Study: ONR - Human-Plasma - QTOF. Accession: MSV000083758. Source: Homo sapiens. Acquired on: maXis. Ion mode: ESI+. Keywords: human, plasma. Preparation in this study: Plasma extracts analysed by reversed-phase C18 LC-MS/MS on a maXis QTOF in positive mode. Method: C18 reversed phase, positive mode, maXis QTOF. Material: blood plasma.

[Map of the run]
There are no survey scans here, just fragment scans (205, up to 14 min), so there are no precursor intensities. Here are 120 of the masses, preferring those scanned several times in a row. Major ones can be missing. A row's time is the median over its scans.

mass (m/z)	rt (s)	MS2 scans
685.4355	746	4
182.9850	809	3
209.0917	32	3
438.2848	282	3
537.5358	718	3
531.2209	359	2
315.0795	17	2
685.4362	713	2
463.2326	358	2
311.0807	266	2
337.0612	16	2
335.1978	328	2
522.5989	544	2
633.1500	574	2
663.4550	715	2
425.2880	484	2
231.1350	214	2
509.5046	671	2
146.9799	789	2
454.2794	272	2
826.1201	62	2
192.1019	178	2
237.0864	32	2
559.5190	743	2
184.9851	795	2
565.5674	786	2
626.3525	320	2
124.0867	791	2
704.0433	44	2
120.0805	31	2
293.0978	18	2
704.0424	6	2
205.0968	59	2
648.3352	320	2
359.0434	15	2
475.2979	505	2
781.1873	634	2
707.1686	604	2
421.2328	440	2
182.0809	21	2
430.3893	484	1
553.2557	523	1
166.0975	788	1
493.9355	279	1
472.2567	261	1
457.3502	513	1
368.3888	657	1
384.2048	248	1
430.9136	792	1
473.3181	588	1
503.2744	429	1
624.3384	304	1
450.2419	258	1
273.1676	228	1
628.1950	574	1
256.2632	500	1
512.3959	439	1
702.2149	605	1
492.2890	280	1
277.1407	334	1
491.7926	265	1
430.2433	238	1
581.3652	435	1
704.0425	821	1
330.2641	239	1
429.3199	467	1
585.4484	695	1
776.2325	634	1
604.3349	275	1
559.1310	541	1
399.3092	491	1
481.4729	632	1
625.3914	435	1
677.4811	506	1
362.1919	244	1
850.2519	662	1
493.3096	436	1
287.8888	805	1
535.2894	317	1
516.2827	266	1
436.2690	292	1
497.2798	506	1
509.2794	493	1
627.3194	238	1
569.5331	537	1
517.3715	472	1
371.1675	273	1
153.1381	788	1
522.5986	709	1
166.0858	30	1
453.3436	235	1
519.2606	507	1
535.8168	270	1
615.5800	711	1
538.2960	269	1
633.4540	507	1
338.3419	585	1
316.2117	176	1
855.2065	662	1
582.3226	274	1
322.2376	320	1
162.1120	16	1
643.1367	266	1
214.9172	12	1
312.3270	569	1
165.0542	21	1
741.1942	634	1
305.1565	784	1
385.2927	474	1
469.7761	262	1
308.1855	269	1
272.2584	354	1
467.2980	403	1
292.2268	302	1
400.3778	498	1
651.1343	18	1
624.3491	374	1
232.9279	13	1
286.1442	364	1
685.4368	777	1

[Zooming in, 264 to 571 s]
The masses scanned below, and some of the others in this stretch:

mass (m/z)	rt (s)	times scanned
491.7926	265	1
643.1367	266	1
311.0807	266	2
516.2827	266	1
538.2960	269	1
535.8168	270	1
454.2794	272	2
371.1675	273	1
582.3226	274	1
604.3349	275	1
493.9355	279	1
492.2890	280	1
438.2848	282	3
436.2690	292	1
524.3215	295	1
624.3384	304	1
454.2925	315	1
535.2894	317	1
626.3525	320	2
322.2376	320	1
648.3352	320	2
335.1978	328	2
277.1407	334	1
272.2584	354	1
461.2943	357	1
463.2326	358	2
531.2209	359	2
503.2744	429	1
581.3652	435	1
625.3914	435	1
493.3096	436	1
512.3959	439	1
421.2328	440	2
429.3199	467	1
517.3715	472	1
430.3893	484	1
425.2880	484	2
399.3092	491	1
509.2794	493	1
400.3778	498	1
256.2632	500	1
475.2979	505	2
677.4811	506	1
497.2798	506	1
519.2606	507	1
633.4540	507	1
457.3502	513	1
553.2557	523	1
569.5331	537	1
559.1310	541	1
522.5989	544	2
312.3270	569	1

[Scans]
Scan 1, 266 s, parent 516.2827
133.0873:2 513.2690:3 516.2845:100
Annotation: Best ion formula, uncertain: C22H46NO10S+. A better scan would help confirm this.

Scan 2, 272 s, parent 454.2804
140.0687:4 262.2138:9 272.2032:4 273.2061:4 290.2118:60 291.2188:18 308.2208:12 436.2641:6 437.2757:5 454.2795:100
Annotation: Likely formula C24H39NO7 ([M+H]+, ion C24H40NO7+).
Annotated peaks: 273.2061 C15H29O4+; 290.2118 C18H28NO2+; 291.2188 C18H29NO2+•; 308.2208 C18H30NO3+; 454.2795 C24H40NO7+ precursor

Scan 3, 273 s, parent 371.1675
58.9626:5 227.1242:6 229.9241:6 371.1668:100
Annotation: Best ion formula, uncertain: C16H28NaO8+.

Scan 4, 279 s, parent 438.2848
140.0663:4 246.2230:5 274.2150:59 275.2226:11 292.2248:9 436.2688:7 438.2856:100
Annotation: Best ion formula, uncertain: C24H40NO6+.
Annotated peaks: 274.2150 C18H28NO+; 275.2226 C15H31O4+; 292.2248 C18H30NO2+; 438.2856 C24H40NO6+ precursor

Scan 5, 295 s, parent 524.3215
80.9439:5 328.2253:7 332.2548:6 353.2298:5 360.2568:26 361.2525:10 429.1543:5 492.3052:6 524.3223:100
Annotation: Likely formula C28H45NO8 ([M+H]+, ion C28H46NO8+).

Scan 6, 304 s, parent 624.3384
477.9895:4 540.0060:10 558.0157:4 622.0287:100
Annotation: Best ion formula, uncertain: C32H50NO11+. The call may need more than this one scan. Some main peaks are unassigned, so the spectrum may be mixed.

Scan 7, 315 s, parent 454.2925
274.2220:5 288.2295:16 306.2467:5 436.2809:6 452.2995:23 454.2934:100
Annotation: Best ion formula, uncertain: C26H41NNaO4+. This ion alone may not settle the call.

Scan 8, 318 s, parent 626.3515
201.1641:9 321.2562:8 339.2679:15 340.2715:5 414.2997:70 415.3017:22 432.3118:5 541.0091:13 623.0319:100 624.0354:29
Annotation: Likely formula C32H51NO11 ([M+H]+, ion C32H52NO11+). Some main peaks are unassigned, so the spectrum may be mixed.

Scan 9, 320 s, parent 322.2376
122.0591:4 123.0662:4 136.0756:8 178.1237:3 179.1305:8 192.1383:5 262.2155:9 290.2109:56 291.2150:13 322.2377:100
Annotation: [M+H]+ of C19H31NO3; a weak lead is methyl 12-(5-hydroxy-6-methyl-2-pyridinyl)dodecanoate, COC(=O)CCCCCCCCCCCc1ccc(O)c(C)n1 or something close to it.
Chance of each structure for C19H31NO3 [M+H]+: methyl 12-(5-hydroxy-6-methyl-2-pyridinyl)dodecanoate, COC(=O)CCCCCCCCCCCc1ccc(O)c(C)n1: 27%; something else: 73%
Annotated peaks: 122.0591 C7H8NO+; 136.0756 C8H10NO+; 179.1305 C11H17NO+•; 192.1383 C12H18NO+; 262.2155 C17H28NO+; 290.2109 C18H28NO2+; 322.2377 C19H32NO3+ precursor

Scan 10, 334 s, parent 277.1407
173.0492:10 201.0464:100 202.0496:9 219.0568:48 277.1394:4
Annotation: Ion formula C14H22NaO4+; adduct and structure open. This ion alone may not settle the call. Some main peaks are unassigned, so the spectrum may be mixed.

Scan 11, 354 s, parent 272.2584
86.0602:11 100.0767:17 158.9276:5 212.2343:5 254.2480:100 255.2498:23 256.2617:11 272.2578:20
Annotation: Likely formula C16H33NO2 ([M+H]+, ion C16H34NO2+).
Chance of each structure for C16H33NO2 [M+H]+: CCCCCCCCCCCCN1CCOC(O)C1 (in silico): 11%; something else: 89%
Annotated peaks: 86.0602 C4H8NO+; 254.2480 C16H32NO+; 272.2578 C16H34NO2+ precursor

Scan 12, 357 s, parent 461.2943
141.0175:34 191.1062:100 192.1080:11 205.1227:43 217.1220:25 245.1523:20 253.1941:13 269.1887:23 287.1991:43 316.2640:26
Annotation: No confident formula. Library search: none.

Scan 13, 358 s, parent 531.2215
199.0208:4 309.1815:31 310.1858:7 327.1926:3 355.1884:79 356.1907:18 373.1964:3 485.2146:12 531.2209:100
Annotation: Likely formula C26H36O10 ([M+Na]+, ion C26H36NaO10+).
Annotated peaks: 199.0208 C6H8NaO6+; 309.1815 C19H26NaO2+; 327.1926 C19H28NaO3+; 373.1964 C20H30NaO5+; 485.2146 C25H34NaO8+; 531.2209 C26H36NaO10+ precursor

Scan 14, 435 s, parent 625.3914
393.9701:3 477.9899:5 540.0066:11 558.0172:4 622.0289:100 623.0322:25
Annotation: Best ion formula, uncertain: C34H57O10+. The call may need more than this one scan. Some main peaks are unassigned, so the spectrum may be mixed.

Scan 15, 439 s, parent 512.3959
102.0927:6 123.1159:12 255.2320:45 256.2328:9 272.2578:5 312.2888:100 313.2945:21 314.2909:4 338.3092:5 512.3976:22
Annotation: Best ion formula, uncertain: C29H54NO6+. A better scan would help confirm this.
Chance of each structure for C29H53NO6 [M+H]+: CCCCCCCCCCCCCC(=O)OCCN1C(C)(C)CC(OC(=O)CCC(=O)O)CC1(C)C (in silico): 11%; something else: 89%
Annotated peaks: 123.1159 C9H15+; 255.2320 C16H31O2+; 272.2578 C16H34NO2+; 312.2888 C19H38NO2+; 512.3976 C29H54NO6+ precursor

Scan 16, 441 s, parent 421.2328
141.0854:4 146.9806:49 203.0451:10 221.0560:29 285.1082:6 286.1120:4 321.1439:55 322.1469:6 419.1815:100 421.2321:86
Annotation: Likely formula C18H39O7P ([M+Na]+, ion C18H39NaO7P+).

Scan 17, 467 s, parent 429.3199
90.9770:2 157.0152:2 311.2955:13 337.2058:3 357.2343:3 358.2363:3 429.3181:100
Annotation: Best ion formula, uncertain: C24H45O6+. A better scan would help confirm this.
Annotated peaks: 311.2955 C20H39O2+; 429.3181 C24H45O6+ precursor

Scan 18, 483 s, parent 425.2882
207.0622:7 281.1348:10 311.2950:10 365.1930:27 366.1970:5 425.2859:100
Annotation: Best ion formula, uncertain: C22H42NaO6+.

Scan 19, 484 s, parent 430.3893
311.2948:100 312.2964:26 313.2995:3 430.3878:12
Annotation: [M]+ of C25H52NO4; a weak lead is bis(2-hydroxyethyl)-methyl-(2-octadecanoyloxyethyl)azanium, CCCCCCCCCCCCCCCCCC(=O)OCC[N+](C)(CCO)CCO or something close to it.
Annotated peaks: 311.2948 C20H39O2+; 430.3878 C25H52NO4+ precursor

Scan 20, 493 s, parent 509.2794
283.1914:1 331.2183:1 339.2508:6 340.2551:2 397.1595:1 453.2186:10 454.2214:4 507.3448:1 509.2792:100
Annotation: Best ion formula, uncertain: C29H43NaO4P+. This ion alone may not settle the call.

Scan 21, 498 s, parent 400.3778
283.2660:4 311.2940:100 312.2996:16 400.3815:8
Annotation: Best ion formula, uncertain: C24H50NO3+.
Chance of each structure for C24H50NO3 [M]+: 2-hydroxyethyl-dimethyl-(2-octadecanoyloxyethyl)azanium, CCCCCCCCCCCCCCCCCC(=O)OCC[N+](C)(C)CCO: 45%; something else: 55%
Annotated peaks: 311.2940 C20H39O2+; 400.3815 C24H50NO3+ precursor

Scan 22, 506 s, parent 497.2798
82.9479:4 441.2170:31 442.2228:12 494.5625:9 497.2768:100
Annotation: Likely formula C24H40N4O5S ([M+H]+, ion C24H41N4O5S+). A better scan would help confirm this.
Chance of each structure for C24H40N4O5S [M+H]+: Cc1c(C)c(S(=O)(=O)NC(N)=NCCCC(N)C(=O)OC(C)(C)C)c(C)c2c1OC(C)(C)CC2: 37%; Cc1c(C)c(S(=O)(=O)NC(N)=NCCCCNC(=O)OC(C)(C)C)c(C)c2c1OC(C)(C)CC2: 4%; something else: 59%
Annotated peaks: 441.2170 C20H33N4O5S+; 497.2768 C24H41N4O5S+ precursor

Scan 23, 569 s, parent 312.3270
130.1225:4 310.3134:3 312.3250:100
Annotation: Best ion formula, uncertain: C20H42NO+. A better scan would help confirm this.
Chance of each structure: 4-ethyl-4-tetradecylmorpholin-4-ium, CCCCCCCCCCCCCC[N+]1(CC)CCOCC1 as [M]+: 10%; Icosanamide, CCCCCCCCCCCCCCCCCCCC(N)=O as [M+H]+: 7%; N-tetradecylhexanamide, CCCCCCCCCCCCCCNC(=O)CCCCC as [M+H]+: 4%; 4-methyl-N-tetradecylpentanamide, CCCCCCCCCCCCCCNC(=O)CCC(C)C as [M+H]+: 3%; something else: 76%
Annotated peaks: 130.1225 C7H16NO+; 312.3250 C20H42NO+ precursor

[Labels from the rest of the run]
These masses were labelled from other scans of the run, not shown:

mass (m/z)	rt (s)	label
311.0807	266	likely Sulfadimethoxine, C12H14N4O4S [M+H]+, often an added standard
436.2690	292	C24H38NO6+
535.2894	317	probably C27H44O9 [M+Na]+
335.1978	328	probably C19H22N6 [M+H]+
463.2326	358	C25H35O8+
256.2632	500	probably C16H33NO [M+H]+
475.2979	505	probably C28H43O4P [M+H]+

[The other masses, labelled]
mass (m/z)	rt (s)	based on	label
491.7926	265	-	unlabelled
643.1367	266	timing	probably [2M+Na]+ of the molecule that gives 311.0807 (likely Sulfadimethoxine), often an added standard
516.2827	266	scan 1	tentatively C22H46NO10S+, in a PEG-type series, so probably a contaminant
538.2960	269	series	likely an ethoxylated polymer, in a series 44.026 Da apart in neutral mass
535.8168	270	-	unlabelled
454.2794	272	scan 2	probably C24H39NO7 [M+H]+
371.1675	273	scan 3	tentatively C16H28NaO8+
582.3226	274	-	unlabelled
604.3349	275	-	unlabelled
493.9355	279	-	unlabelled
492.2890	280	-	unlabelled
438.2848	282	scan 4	tentatively C24H40NO6+
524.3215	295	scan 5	probably C28H45NO8 [M+H]+
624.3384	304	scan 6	tentatively C32H50NO11+ (the spectrum may be mixed)
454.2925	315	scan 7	tentatively C26H41NNaO4+
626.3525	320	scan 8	probably C32H51NO11 [M+H]+ (the spectrum may be mixed)
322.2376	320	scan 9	tentatively methyl 12-(5-hydroxy-6-methyl-2-pyridinyl)dodecanoate or an isomer, C19H31NO3 [M+H]+
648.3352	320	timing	probably [M+Na]+ of the molecule that gives 626.3525 (C32H51NO11)
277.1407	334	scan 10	probably C14H22NaO4+ (the spectrum may be mixed)
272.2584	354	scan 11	probably C16H33NO2 [M+H]+
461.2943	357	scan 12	unlabelled
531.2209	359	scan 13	probably C26H36O10 [M+Na]+
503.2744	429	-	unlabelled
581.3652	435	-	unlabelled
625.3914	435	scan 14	tentatively C34H57O10+ (the spectrum may be mixed)
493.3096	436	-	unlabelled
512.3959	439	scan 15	tentatively C29H54NO6+
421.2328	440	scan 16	probably C18H39O7P [M+Na]+
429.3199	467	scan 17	tentatively C24H45O6+
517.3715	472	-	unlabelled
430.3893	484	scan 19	tentatively bis(2-hydroxyethyl)-methyl-(2-octadecanoyloxyethyl)azanium or an isomer, C25H52NO4 [M]+, usually a lab contaminant
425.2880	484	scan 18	tentatively C22H42NaO6+
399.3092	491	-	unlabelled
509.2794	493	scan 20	tentatively C29H43NaO4P+
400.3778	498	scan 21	tentatively C24H50NO3+
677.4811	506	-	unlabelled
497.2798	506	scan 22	probably C24H40N4O5S [M+H]+
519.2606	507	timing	probably [M+Na]+ of the molecule that gives 497.2798 (C24H40N4O5S)
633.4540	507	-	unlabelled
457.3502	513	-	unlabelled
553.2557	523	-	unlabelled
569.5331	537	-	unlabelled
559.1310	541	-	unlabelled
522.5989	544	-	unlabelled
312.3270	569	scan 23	tentatively C20H42NO+

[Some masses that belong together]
- At 266 s, 2 masses probably come from one molecule, likely Sulfadimethoxine (C12H14N4O4S), often an added standard: 311.0807 [M+H]+ and 643.1367 [2M+Na]+.
- At 320 s, 2 masses probably come from one molecule, C32H51NO11: 626.3525 [M+H]+ and 648.3352 [M+Na]+.
- At 506 s, 2 masses probably come from one molecule, C24H40N4O5S: 497.2798 [M+H]+ and 519.2606 [M+Na]+.